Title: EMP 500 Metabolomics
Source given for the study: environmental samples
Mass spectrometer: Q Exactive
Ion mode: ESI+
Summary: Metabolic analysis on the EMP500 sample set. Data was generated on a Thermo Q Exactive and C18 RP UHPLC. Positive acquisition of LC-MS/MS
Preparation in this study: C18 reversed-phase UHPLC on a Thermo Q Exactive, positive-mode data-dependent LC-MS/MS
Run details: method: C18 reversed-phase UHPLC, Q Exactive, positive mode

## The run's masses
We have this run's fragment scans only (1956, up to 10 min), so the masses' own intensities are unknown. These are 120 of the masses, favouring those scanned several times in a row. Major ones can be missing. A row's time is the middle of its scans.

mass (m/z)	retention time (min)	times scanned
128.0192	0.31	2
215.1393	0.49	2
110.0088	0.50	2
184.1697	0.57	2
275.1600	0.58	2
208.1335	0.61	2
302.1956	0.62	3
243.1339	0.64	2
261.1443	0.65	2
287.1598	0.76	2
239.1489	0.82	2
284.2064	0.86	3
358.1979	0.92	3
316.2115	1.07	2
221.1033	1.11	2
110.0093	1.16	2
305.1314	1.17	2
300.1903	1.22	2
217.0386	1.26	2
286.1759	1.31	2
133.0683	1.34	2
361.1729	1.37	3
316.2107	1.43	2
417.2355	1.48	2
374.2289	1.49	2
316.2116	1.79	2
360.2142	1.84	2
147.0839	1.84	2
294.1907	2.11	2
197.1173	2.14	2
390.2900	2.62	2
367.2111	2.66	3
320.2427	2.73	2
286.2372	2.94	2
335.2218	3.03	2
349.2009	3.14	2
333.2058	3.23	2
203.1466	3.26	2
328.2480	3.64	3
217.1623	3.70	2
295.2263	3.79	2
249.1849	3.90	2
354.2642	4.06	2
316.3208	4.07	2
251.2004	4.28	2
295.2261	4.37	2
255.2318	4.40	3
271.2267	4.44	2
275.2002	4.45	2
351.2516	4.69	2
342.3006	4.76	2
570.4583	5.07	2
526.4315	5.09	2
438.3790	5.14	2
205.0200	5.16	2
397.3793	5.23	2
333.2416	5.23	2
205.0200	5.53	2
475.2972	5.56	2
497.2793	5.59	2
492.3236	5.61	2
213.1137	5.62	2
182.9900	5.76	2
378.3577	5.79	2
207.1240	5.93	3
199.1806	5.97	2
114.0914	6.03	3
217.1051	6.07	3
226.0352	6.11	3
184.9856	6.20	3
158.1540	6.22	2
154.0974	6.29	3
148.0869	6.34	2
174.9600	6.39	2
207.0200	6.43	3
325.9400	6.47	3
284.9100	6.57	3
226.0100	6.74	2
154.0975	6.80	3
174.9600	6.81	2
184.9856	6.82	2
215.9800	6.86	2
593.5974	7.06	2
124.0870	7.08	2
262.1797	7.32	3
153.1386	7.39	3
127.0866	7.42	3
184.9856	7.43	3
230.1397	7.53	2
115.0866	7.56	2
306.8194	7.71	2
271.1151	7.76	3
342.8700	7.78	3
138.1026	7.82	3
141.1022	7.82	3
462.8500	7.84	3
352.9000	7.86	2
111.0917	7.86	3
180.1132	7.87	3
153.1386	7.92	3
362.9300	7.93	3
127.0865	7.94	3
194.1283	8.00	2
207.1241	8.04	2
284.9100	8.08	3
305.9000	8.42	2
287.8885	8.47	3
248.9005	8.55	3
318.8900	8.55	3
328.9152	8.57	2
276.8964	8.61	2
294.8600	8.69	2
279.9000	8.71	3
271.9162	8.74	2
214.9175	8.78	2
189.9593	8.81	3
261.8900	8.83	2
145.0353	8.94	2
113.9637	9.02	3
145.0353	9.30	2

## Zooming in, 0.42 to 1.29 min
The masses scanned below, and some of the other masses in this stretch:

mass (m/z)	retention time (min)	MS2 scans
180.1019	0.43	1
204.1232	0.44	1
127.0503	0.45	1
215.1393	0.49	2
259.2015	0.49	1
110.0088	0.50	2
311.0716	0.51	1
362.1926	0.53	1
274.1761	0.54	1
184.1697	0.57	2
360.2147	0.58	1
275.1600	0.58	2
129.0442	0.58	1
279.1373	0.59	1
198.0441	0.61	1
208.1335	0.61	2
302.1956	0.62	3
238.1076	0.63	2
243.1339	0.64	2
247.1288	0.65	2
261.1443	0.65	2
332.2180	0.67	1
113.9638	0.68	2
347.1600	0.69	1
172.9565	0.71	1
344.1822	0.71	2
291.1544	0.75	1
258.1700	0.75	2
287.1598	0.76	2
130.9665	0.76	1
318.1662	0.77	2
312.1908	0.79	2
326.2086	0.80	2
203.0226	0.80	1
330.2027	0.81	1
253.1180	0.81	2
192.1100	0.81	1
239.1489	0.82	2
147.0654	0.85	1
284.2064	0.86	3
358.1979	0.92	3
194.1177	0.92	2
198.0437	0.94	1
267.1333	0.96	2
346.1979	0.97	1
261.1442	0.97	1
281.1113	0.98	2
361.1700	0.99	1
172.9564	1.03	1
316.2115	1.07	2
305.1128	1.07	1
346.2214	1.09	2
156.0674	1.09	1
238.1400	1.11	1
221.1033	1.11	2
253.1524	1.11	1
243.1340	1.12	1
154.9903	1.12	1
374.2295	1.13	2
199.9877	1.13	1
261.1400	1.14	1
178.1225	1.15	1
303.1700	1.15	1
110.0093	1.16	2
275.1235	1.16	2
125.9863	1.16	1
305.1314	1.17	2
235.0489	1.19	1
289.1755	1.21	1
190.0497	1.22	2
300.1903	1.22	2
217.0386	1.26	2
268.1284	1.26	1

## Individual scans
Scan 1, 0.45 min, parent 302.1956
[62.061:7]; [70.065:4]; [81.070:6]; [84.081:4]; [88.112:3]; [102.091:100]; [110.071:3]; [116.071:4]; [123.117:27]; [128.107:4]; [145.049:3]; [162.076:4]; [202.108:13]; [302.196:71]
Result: Tentatively CC1(C)CC(OC(=O)CCC(=O)O)CC(C)(C)N1CCO (C15H27NO5, [M+H]+). Confidence 0.63.
Peak formulas, by exact mass:
- m/z 62.061 C2H8NO+
- m/z 70.065 C4H8N+
- m/z 81.070 C6H9+
- m/z 84.081 C5H10N+
- m/z 102.091 C5H12NO+
- m/z 123.117 C9H15+
- m/z 128.107 C7H14NO+
- m/z 162.076 C6H12NO4+
- m/z 202.108 C9H16NO4+
- m/z 302.196 C15H28NO5+ precursor
Possible structures for C15H27NO5 [M+H]+ (probability):
- CC1(C)CC(OC(=O)CCC(=O)O)CC(C)(C)N1CCO (0.63)
- CC1(C)CC(O)CC(C)(C)N1CCOC(=O)CCC(=O)O (0.05)
- CCON1C(C)(C)CC(OC(=O)CCC(=O)O)CC1(C)C (0.04)
- CC(O)N1C(C)(C)CC(OC(=O)CCC(=O)O)CC1(C)C (0.03)
- not listed (0.25)

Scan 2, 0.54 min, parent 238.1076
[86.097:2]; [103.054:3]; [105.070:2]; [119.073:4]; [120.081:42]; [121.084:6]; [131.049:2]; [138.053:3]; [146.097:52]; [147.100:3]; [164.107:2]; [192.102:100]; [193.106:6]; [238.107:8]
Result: Ion C12H16NO4+, likely [M+H]+ of C12H15NO4; structure open. Confidence 0.97. Class: Carboxylic acids and derivatives.
Peak formulas, by exact mass:
- m/z 120.081 C8H10N+
- m/z 146.097 C10H12N+
- m/z 192.102 C11H14NO2+
- m/z 238.107 C12H16NO4+ precursor

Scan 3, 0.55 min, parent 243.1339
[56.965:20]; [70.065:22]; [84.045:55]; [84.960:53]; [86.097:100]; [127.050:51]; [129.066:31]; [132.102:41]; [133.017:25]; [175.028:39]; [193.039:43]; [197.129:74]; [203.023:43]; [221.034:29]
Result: Ion C11H19N2O4+, likely [M+H]+ of C11H18N2O4; structure open. Confidence 0.79.
Peak formulas, by exact mass:
- m/z 70.065 C4H8N+
- m/z 84.045 C4H6NO+
- m/z 86.097 C5H12N+
- m/z 127.050 C5H7N2O2+
- m/z 129.066 C5H9N2O2+
- m/z 132.102 C6H14NO2+
- m/z 197.129 C10H17N2O2+
Possible structures for C11H18N2O4 [M+H]+ (probability):
- Pyroglutamylleucine, CC(C)CC(NC(=O)C1CCC(=O)N1)C(=O)O (0.15)
- PyroglutamylIsoleucine, CCC(C)C(NC(=O)C1CCC(=O)N1)C(=O)O (0.08)
- 2-[(5-oxopyrrolidine-2-carbonyl)amino]hexanoic acid, CCCCC(NC(=O)C1CCC(=O)N1)C(=O)O (0.03)
- not listed (0.74)

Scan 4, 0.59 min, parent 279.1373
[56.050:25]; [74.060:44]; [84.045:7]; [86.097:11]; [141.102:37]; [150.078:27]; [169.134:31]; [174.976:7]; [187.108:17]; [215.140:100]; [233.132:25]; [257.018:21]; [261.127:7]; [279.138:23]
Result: Ion C11H23N2O4S+, likely [M+H]+ of C11H22N2O4S; structure open. Confidence 0.97. Class: Carboxylic acids and derivatives.
Peak formulas, by exact mass:
- m/z 56.050 C3H6N+
- m/z 74.060 C3H8NO+
- m/z 84.045 C4H6NO+
- m/z 86.097 C5H12N+
- m/z 141.102 C7H13N2O+
- m/z 169.134 C9H17N2O+
- m/z 187.108 C8H15N2O3+
- m/z 215.140 C10H19N2O3+
- m/z 233.132 C10H21N2O2S+
- m/z 261.127 C11H21N2O3S+
- m/z 279.138 C11H23N2O4S+ precursor
Possible structures for C11H22N2O4S [M+H]+ (probability):
- CC(C)CC(NC(=O)C(N)CCS(C)=O)C(=O)O (in silico) (0.09)
- CCC(C)C(NC(=O)C(N)CCS(C)=O)C(=O)O (in silico) (0.07)
- not listed (0.84)

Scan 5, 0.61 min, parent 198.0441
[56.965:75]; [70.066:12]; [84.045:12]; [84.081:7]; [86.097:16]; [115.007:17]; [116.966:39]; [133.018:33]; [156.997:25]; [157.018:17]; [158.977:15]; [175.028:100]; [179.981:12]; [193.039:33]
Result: Reads as calcium adduct ion (CaC7H12NO3+). Confidence 0.61.

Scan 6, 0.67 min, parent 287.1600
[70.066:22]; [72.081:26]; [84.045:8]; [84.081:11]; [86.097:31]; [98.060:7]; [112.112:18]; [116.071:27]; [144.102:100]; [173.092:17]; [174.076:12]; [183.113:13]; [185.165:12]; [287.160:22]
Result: Ion C13H23N2O5+, likely [M+H]+ of C13H22N2O5; structure open. Confidence 0.93. Class: Carboxylic acids and derivatives.
Peak formulas, by exact mass:
- m/z 70.066 C4H8N+
- m/z 72.081 C4H10N+
- m/z 84.045 C4H6NO+
- m/z 84.081 C5H10N+
- m/z 86.097 C5H12N+
- m/z 98.060 C5H8NO+
- m/z 112.112 C7H14N+
- m/z 116.071 C5H10NO2+
- m/z 144.102 C7H14NO2+
- m/z 173.092 C7H13N2O3+
- m/z 174.076 C7H12NO4+
- m/z 183.113 C9H15N2O2+
- m/z 185.165 C10H21N2O+
- m/z 287.160 C13H23N2O5+ precursor

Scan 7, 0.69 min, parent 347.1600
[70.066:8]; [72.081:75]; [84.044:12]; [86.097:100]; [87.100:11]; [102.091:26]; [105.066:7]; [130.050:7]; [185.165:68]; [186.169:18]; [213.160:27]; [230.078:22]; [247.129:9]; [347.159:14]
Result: Best ion formula, uncertain: C18H23N2O5+. Confidence 0.59. Class: Carboxylic acids and derivatives.
Peak formulas, by exact mass:
- m/z 70.066 C4H8N+
- m/z 72.081 C4H10N+
- m/z 84.044 C4H6NO+
- m/z 86.097 C5H12N+
- m/z 102.091 C5H12NO+
- m/z 105.066 C3H9N2O2+
- m/z 130.050 C5H8NO3+
- m/z 247.129 C10H19N2O5+
- m/z 347.159 C18H23N2O5+ precursor

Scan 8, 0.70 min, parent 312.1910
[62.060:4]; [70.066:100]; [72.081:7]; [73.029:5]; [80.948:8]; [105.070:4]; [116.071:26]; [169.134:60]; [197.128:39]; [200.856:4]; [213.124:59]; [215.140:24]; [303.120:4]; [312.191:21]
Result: C15H25N3O4, seen as [M+H]+. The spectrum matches Val-pro-pro, CC(C)C(N)C(=O)N1CCCC1C(=O)N1CCCC1C(=O)O (MSI level 2). Class: Organic Polymers > Polypeptides.
Peak formulas, by exact mass:
- m/z 70.066 C4H8N+ pyrrolinium (proline/pyrrolidine immonium)
- m/z 72.081 C4H10N+ valine immonium
- m/z 116.071 C5H10NO2+
- m/z 169.134 C9H17N2O+
- m/z 197.128 C10H17N2O2+
- m/z 213.124 C10H17N2O3+
- m/z 312.191 C15H26N3O4+ precursor

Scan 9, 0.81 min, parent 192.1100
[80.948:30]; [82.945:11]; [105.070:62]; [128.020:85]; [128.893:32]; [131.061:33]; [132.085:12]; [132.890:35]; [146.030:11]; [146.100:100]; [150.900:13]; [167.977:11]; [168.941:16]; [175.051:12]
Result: Unassigned.

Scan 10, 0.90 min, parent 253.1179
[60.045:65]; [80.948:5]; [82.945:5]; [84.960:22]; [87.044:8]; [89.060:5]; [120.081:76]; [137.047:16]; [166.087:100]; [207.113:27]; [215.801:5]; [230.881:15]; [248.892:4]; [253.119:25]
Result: Formula C12H16N2O4, ion [M+H]+. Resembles Ser-phe (NC(CO)C(=O)NC(Cc1ccccc1)C(=O)O) but not peak for peak; possibly an isomer. Belongs to Organic acids and derivatives > Carboxylic acids and derivatives.
Peak formulas, by exact mass:
- m/z 60.045 C2H6NO+
- m/z 120.081 C8H10N+
- m/z 137.047 C7H7NO2+•
- m/z 166.087 C9H12NO2+
- m/z 207.113 C11H15N2O2+
- m/z 253.119 C12H17N2O4+ precursor

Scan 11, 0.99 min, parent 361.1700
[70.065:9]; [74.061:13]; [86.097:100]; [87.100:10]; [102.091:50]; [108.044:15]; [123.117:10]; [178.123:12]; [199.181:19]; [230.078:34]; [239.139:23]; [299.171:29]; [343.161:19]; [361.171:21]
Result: Best ion formula, uncertain: C14H25N4O7+. The call may need more than this one scan. Confidence 0.53.
Peak formulas, by exact mass:
- m/z 70.065 C4H8N+
- m/z 74.061 C3H8NO+
- m/z 86.097 C5H12N+
- m/z 102.091 C5H12NO+
- m/z 108.044 C6H6NO+
- m/z 123.117 C9H15+
- m/z 178.123 C11H16NO+
- m/z 199.181 C11H23N2O+
- m/z 230.078 C8H12N3O5+
- m/z 239.139 C12H19N2O3+
- m/z 299.171 C13H23N4O4+
- m/z 343.161 C14H23N4O6+
- m/z 361.171 C14H25N4O7+ precursor
Possible structures for C14H24N4O7 [M+H]+ (probability):
- Asn-Asp-Ile, CCC(C)C(NC(=O)C(CC(=O)O)NC(=O)C(N)CC(N)=O)C(=O)O (0.17)
- not listed (0.83)

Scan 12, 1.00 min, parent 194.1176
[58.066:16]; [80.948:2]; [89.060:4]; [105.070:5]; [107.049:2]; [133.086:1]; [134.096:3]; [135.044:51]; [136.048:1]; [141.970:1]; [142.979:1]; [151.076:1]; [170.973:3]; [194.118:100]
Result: Ion C11H16NO2+, likely [M]+ of C11H16NO2; structure open. Confidence 0.86.
Peak formulas, by exact mass:
- m/z 58.066 C3H8N+
- m/z 105.070 C8H9+
- m/z 107.049 C7H7O+
- m/z 134.096 C9H12N+
- m/z 135.044 C8H7O2+
- m/z 194.118 C11H16NO2+ precursor
Possible structures for C11H16NO2 [M]+ (probability):
- (4-carboxyphenyl)methyl-trimethylazanium, C[N+](C)(C)Cc1ccc(C(=O)O)cc1 (0.57)
- (3-carboxyphenyl)methyl-trimethylazanium, C[N+](C)(C)Cc1cccc(C(=O)O)c1 (0.06)
- not listed (0.37)

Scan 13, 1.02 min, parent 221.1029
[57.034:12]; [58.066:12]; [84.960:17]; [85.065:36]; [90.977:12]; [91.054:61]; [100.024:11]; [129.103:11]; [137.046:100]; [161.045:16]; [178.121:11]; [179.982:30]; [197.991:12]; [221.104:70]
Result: Best ion formula, uncertain: C10H13N4O2+. Confidence 0.58. Class: Imidazopyrimidines.
Peak formulas, by exact mass:
- m/z 57.034 C3H5O+
- m/z 58.066 C3H8N+
- m/z 85.065 C5H9O+
- m/z 91.054 C7H7+
- m/z 137.046 C5H5N4O+
- m/z 161.045 C7H5N4O+
- m/z 221.104 C10H13N4O2+ precursor
Possible structures for C10H12N4O2 [M+H]+ (probability):
- 9-(4-oxopentan-2-yl)-1H-purin-6-one, CC(=O)CC(C)n1cnc2c(=O)[nH]cnc21 (0.06)
- 2-(6-oxo-1H-purin-7-yl)pentanal, CCCC(C=O)n1cnc2nc[nH]c(=O)c21 (0.04)
- 7-(4-oxopentan-2-yl)-1H-purin-6-one, CC(=O)CC(C)n1cnc2nc[nH]c(=O)c21 (0.04)
- not listed (0.86)

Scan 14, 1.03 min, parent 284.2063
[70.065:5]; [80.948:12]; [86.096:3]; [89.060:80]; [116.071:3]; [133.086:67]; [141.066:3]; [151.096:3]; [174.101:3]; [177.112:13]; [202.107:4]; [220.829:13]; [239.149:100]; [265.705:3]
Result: Ion C12H30NO6+, likely [M+NH4]+ of C12H26O6; structure open. Confidence 0.90. Class: Organooxygen compounds.
Peak formulas, by exact mass:
- m/z 89.060 C4H9O2+
- m/z 133.086 C6H13O3+
- m/z 239.149 C10H23O6+
Possible structures for C12H26O6 [M+NH4]+ (probability):
- 3,6,9,12,15-Pentaoxaheptadecan-1-ol, CCOCCOCCOCCOCCOCCO (0.54)
- not listed (0.46)

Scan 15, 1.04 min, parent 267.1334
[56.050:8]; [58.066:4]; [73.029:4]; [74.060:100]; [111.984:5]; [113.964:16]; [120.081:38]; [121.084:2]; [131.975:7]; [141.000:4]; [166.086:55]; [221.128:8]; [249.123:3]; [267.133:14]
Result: [M+H]+ of H-Thr-Phe-OH (C13H18N2O4); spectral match. CC(O)C(N)C(=O)NC(Cc1ccccc1)C(=O)O. (Carboxylic acids and derivatives).
Peak formulas, by exact mass:
- m/z 56.050 C3H6N+
- m/z 58.066 C3H8N+
- m/z 73.029 C3H5O2+
- m/z 74.060 C3H8NO+
- m/z 120.081 C8H10N+ phenylalanine immonium
- m/z 166.086 C9H12NO2+
- m/z 221.128 C12H17N2O2+
- m/z 249.123 C13H17N2O3+
- m/z 267.133 C13H19N2O4+ precursor

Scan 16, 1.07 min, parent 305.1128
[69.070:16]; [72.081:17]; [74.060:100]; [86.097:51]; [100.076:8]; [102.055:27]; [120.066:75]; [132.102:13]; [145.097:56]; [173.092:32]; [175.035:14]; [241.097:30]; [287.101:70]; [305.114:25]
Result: Best ion formula, uncertain: C15H17N2O5+. A better scan would help confirm this. Confidence 0.88.
Peak formulas, by exact mass:
- m/z 69.070 C5H9+
- m/z 72.081 C4H10N+
- m/z 74.060 C3H8NO+
- m/z 86.097 C5H12N+
- m/z 100.076 C5H10NO+
- m/z 102.055 C4H8NO2+
- m/z 120.066 C4H10NO3+
- m/z 173.092 C7H13N2O3+
- m/z 175.035 C5H7N2O5+
- m/z 241.097 C14H13N2O2+
- m/z 287.101 C15H15N2O4+
- m/z 305.114 C15H17N2O5+ precursor

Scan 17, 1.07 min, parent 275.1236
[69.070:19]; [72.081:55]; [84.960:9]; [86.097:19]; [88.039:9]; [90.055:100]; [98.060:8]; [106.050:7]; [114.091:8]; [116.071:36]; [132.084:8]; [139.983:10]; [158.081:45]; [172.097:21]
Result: Ion C11H19N2O6+, likely [M+H]+ of C11H18N2O6; structure open. Confidence 0.96. Class: Carboxylic acids and derivatives.
Peak formulas, by exact mass:
- m/z 69.070 C5H9+
- m/z 72.081 C4H10N+
- m/z 86.097 C5H12N+
- m/z 88.039 C3H6NO2+
- m/z 90.055 C3H8NO2+
- m/z 98.060 C5H8NO+
- m/z 106.050 C3H8NO3+
- m/z 114.091 C6H12NO+
- m/z 116.071 C5H10NO2+
- m/z 158.081 C7H12NO3+
- m/z 172.097 C8H14NO3+

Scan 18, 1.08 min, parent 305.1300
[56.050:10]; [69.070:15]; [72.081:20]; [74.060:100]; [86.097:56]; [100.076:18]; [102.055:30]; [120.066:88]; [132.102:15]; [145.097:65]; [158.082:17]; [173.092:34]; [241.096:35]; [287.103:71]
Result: By mass alone: 158.082 C7H12NO3+, 145.097 C6H13N2O2+, 120.066 C4H10NO3+, 102.055 C4H8NO2+, 86.097 C5H12N+, 74.060 C3H8NO+, 72.081 C4H10N+, 69.070 C5H9+, 56.050 C3H6N+.

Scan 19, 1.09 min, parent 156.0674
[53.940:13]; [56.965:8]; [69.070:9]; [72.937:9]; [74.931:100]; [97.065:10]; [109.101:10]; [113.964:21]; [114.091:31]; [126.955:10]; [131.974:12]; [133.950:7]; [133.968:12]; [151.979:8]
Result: Best ion formula, uncertain: C7H10NO3+. Much of the strong signal is not assigned to this ion.

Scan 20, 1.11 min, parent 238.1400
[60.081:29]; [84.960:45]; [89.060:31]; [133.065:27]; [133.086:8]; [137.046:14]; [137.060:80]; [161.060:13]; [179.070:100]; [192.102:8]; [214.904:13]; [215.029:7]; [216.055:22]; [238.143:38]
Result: By mass alone: 89.060 C4H9O2+, 60.081 C3H10N+.

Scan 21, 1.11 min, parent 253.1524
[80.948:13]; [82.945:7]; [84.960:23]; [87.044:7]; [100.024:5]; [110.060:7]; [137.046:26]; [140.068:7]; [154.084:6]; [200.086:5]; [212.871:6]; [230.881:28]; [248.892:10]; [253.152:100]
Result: Best ion formula, uncertain: C11H22N2NaO3+. A better scan would help confirm this.

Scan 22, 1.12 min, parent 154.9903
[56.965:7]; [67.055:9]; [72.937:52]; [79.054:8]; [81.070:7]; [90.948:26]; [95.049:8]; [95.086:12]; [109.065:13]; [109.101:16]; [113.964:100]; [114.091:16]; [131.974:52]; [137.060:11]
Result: Likely inorganic or metal-containing ion. Confidence 0.80.

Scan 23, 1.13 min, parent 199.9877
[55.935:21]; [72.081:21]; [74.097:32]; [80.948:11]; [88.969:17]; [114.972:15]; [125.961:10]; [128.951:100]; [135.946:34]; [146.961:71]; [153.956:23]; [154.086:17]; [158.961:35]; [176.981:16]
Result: Likely inorganic or metal-containing ion. Confidence 0.80.

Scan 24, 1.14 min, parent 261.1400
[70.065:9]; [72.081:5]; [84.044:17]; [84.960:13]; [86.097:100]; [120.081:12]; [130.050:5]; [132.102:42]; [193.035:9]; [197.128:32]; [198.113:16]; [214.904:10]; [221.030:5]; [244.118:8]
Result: By mass alone: 86.097 C5H12N+, 84.044 C4H6NO+, 70.065 C4H8N+.

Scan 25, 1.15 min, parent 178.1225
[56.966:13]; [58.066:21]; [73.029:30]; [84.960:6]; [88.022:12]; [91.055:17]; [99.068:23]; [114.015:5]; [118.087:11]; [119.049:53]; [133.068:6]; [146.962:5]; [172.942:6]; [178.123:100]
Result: Best ion formula, uncertain: C11H16NO+. Confidence 0.78.
Peak formulas, by exact mass:
- m/z 58.066 C3H8N+
- m/z 91.055 C7H7+
- m/z 119.049 C8H7O+
- m/z 178.123 C11H16NO+ precursor
Possible structures for C11H16NO [M]+ (probability):
- trimethyl(phenacyl)azanium, C[N+](C)(C)CC(=O)c1ccccc1 (0.25)
- (2-formylphenyl)methyl-trimethylazanium, C[N+](C)(C)Cc1ccccc1C=O (0.20)
- (3-formylphenyl)methyl-trimethylazanium, C[N+](C)(C)Cc1cccc(C=O)c1 (0.05)
- (4-formylphenyl)methyl-trimethylazanium, C[N+](C)(C)Cc1ccc(C=O)cc1 (0.05)
- not listed (0.45)

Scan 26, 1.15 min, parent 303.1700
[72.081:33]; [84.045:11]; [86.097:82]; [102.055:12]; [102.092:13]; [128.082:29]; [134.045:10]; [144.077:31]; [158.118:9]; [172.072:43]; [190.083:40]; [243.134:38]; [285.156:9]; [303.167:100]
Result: By mass alone: 102.055 C4H8NO2+, 86.097 C5H12N+, 84.045 C4H6NO+, 72.081 C4H10N+.

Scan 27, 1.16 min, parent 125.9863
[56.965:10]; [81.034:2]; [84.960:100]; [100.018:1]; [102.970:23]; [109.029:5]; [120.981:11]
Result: Reads as calcium adduct ion (CaC3H4NO2+). Confidence 0.65.

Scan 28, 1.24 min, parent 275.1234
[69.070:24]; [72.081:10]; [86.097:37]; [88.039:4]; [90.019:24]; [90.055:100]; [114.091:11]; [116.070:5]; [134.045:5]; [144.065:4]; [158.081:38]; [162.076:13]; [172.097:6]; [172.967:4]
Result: Ion C11H19N2O6+, likely [M+H]+ of C11H18N2O6; structure open. Confidence 0.96. Class: Carboxylic acids and derivatives.
Peak formulas, by exact mass:
- m/z 69.070 C5H9+
- m/z 72.081 C4H10N+
- m/z 86.097 C5H12N+
- m/z 90.019 C2H4NO3+
- m/z 90.055 C3H8NO2+
- m/z 114.091 C6H12NO+
- m/z 116.070 C5H10NO2+
- m/z 134.045 C4H8NO4+
- m/z 144.065 C6H10NO3+
- m/z 158.081 C7H12NO3+
- m/z 162.076 C6H12NO4+
- m/z 172.097 C8H14NO3+

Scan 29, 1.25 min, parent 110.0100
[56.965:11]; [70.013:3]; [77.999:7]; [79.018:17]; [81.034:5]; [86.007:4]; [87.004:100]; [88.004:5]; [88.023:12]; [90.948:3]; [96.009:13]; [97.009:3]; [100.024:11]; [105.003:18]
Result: Reads as magnesium adduct ion (MgC3H4NO2+). Confidence 0.94.

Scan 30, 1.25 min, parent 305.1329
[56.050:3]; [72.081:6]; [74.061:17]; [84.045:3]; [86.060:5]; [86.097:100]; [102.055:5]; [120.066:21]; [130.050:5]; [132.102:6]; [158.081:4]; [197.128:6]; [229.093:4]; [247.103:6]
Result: Ion C12H21N2O7+, likely [M+H]+ of C12H20N2O7; structure open. Confidence 0.94. Class: Carboxylic acids and derivatives.
Peak formulas, by exact mass:
- m/z 72.081 C4H10N+
- m/z 74.061 C3H8NO+
- m/z 86.060 C4H8NO+
- m/z 86.097 C5H12N+
- m/z 102.055 C4H8NO2+
- m/z 120.066 C4H10NO3+
- m/z 130.050 C5H8NO3+
- m/z 132.102 C6H14NO2+
- m/z 197.128 C10H17N2O2+

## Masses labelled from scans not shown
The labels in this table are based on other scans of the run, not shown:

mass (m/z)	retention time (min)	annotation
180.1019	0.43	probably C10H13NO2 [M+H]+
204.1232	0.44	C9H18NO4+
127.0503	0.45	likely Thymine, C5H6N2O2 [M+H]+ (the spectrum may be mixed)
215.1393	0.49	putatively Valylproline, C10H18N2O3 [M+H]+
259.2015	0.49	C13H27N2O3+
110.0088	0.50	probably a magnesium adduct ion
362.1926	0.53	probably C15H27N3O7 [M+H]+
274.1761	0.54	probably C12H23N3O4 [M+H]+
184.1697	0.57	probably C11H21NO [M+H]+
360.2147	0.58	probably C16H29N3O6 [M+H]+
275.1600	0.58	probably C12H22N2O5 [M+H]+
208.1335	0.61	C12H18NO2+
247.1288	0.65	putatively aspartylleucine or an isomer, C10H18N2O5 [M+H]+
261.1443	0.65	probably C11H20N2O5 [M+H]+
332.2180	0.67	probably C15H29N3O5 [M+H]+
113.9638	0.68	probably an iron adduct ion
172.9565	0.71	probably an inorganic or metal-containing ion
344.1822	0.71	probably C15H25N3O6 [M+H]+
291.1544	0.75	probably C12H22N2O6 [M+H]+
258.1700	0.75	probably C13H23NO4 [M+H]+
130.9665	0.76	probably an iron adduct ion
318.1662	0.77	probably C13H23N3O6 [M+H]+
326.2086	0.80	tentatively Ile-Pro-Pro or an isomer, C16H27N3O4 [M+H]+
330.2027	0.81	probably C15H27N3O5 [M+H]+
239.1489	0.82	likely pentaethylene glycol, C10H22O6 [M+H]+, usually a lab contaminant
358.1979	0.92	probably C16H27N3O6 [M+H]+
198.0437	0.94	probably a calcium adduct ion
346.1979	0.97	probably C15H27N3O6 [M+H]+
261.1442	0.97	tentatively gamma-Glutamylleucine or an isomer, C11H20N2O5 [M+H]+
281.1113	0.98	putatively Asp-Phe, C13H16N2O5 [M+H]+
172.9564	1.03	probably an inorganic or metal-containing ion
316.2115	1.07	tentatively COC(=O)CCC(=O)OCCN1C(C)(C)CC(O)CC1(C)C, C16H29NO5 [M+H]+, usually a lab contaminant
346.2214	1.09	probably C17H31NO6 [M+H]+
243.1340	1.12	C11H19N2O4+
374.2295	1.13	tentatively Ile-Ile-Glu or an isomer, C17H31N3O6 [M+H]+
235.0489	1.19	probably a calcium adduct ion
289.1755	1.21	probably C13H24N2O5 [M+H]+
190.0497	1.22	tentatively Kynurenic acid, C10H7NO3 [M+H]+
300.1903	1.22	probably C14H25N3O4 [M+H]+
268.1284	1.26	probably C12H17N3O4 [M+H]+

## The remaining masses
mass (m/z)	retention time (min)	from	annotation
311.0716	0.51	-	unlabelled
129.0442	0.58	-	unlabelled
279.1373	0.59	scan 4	probably C11H22N2O4S [M+H]+
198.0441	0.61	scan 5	probably a calcium adduct ion
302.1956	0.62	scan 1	tentatively CC1(C)CC(OC(=O)CCC(=O)O)CC(C)(C)N1CCO, C15H27NO5 [M+H]+, usually a lab contaminant
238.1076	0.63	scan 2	probably C12H15NO4 [M+H]+
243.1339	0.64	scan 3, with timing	probably [M+H-H2O]+ of the molecule that gives 261.1443 (C11H20N2O5)
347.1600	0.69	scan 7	tentatively C18H23N2O5+
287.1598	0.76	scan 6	probably C13H22N2O5 [M+H]+
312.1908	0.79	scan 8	putatively Val-pro-pro, C15H25N3O4 [M+H]+
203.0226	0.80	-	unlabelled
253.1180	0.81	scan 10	tentatively Ser-phe or an isomer, C12H16N2O4 [M+H]+
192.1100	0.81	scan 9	unlabelled
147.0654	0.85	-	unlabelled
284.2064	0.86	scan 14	probably C12H26O6 [M+NH4]+
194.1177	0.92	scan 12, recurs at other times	probably C11H16NO2 [M]+ (perhaps background, or a peak's tail)
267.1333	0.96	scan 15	putatively H-Thr-Phe-OH, C13H18N2O4 [M+H]+
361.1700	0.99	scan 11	tentatively C14H25N4O7+
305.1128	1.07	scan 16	tentatively C15H17N2O5+
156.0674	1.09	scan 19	tentatively C7H10NO3+ (the spectrum may be mixed)
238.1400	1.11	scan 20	unlabelled
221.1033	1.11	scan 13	tentatively C10H13N4O2+
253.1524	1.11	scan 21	tentatively C11H22N2NaO3+
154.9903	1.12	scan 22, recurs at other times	probably an inorganic or metal-containing ion (perhaps background, or a peak's tail)
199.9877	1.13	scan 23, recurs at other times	probably an inorganic or metal-containing ion (perhaps background, or a peak's tail)
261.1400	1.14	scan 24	unlabelled
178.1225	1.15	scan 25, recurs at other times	tentatively C11H16NO+ (perhaps background, or a peak's tail)
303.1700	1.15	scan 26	unlabelled
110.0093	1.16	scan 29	probably a magnesium adduct ion
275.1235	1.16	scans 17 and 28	probably C11H18N2O6 [M+H]+
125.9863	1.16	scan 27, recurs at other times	probably a calcium adduct ion (perhaps background, or a peak's tail)
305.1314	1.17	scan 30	probably C12H20N2O7 [M+H]+
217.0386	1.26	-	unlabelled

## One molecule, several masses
- At 0.65 min, 2 masses probably come from one molecule, C11H20N2O5: 261.1443 [M+H]+ and 243.1339 [M+H-H2O]+.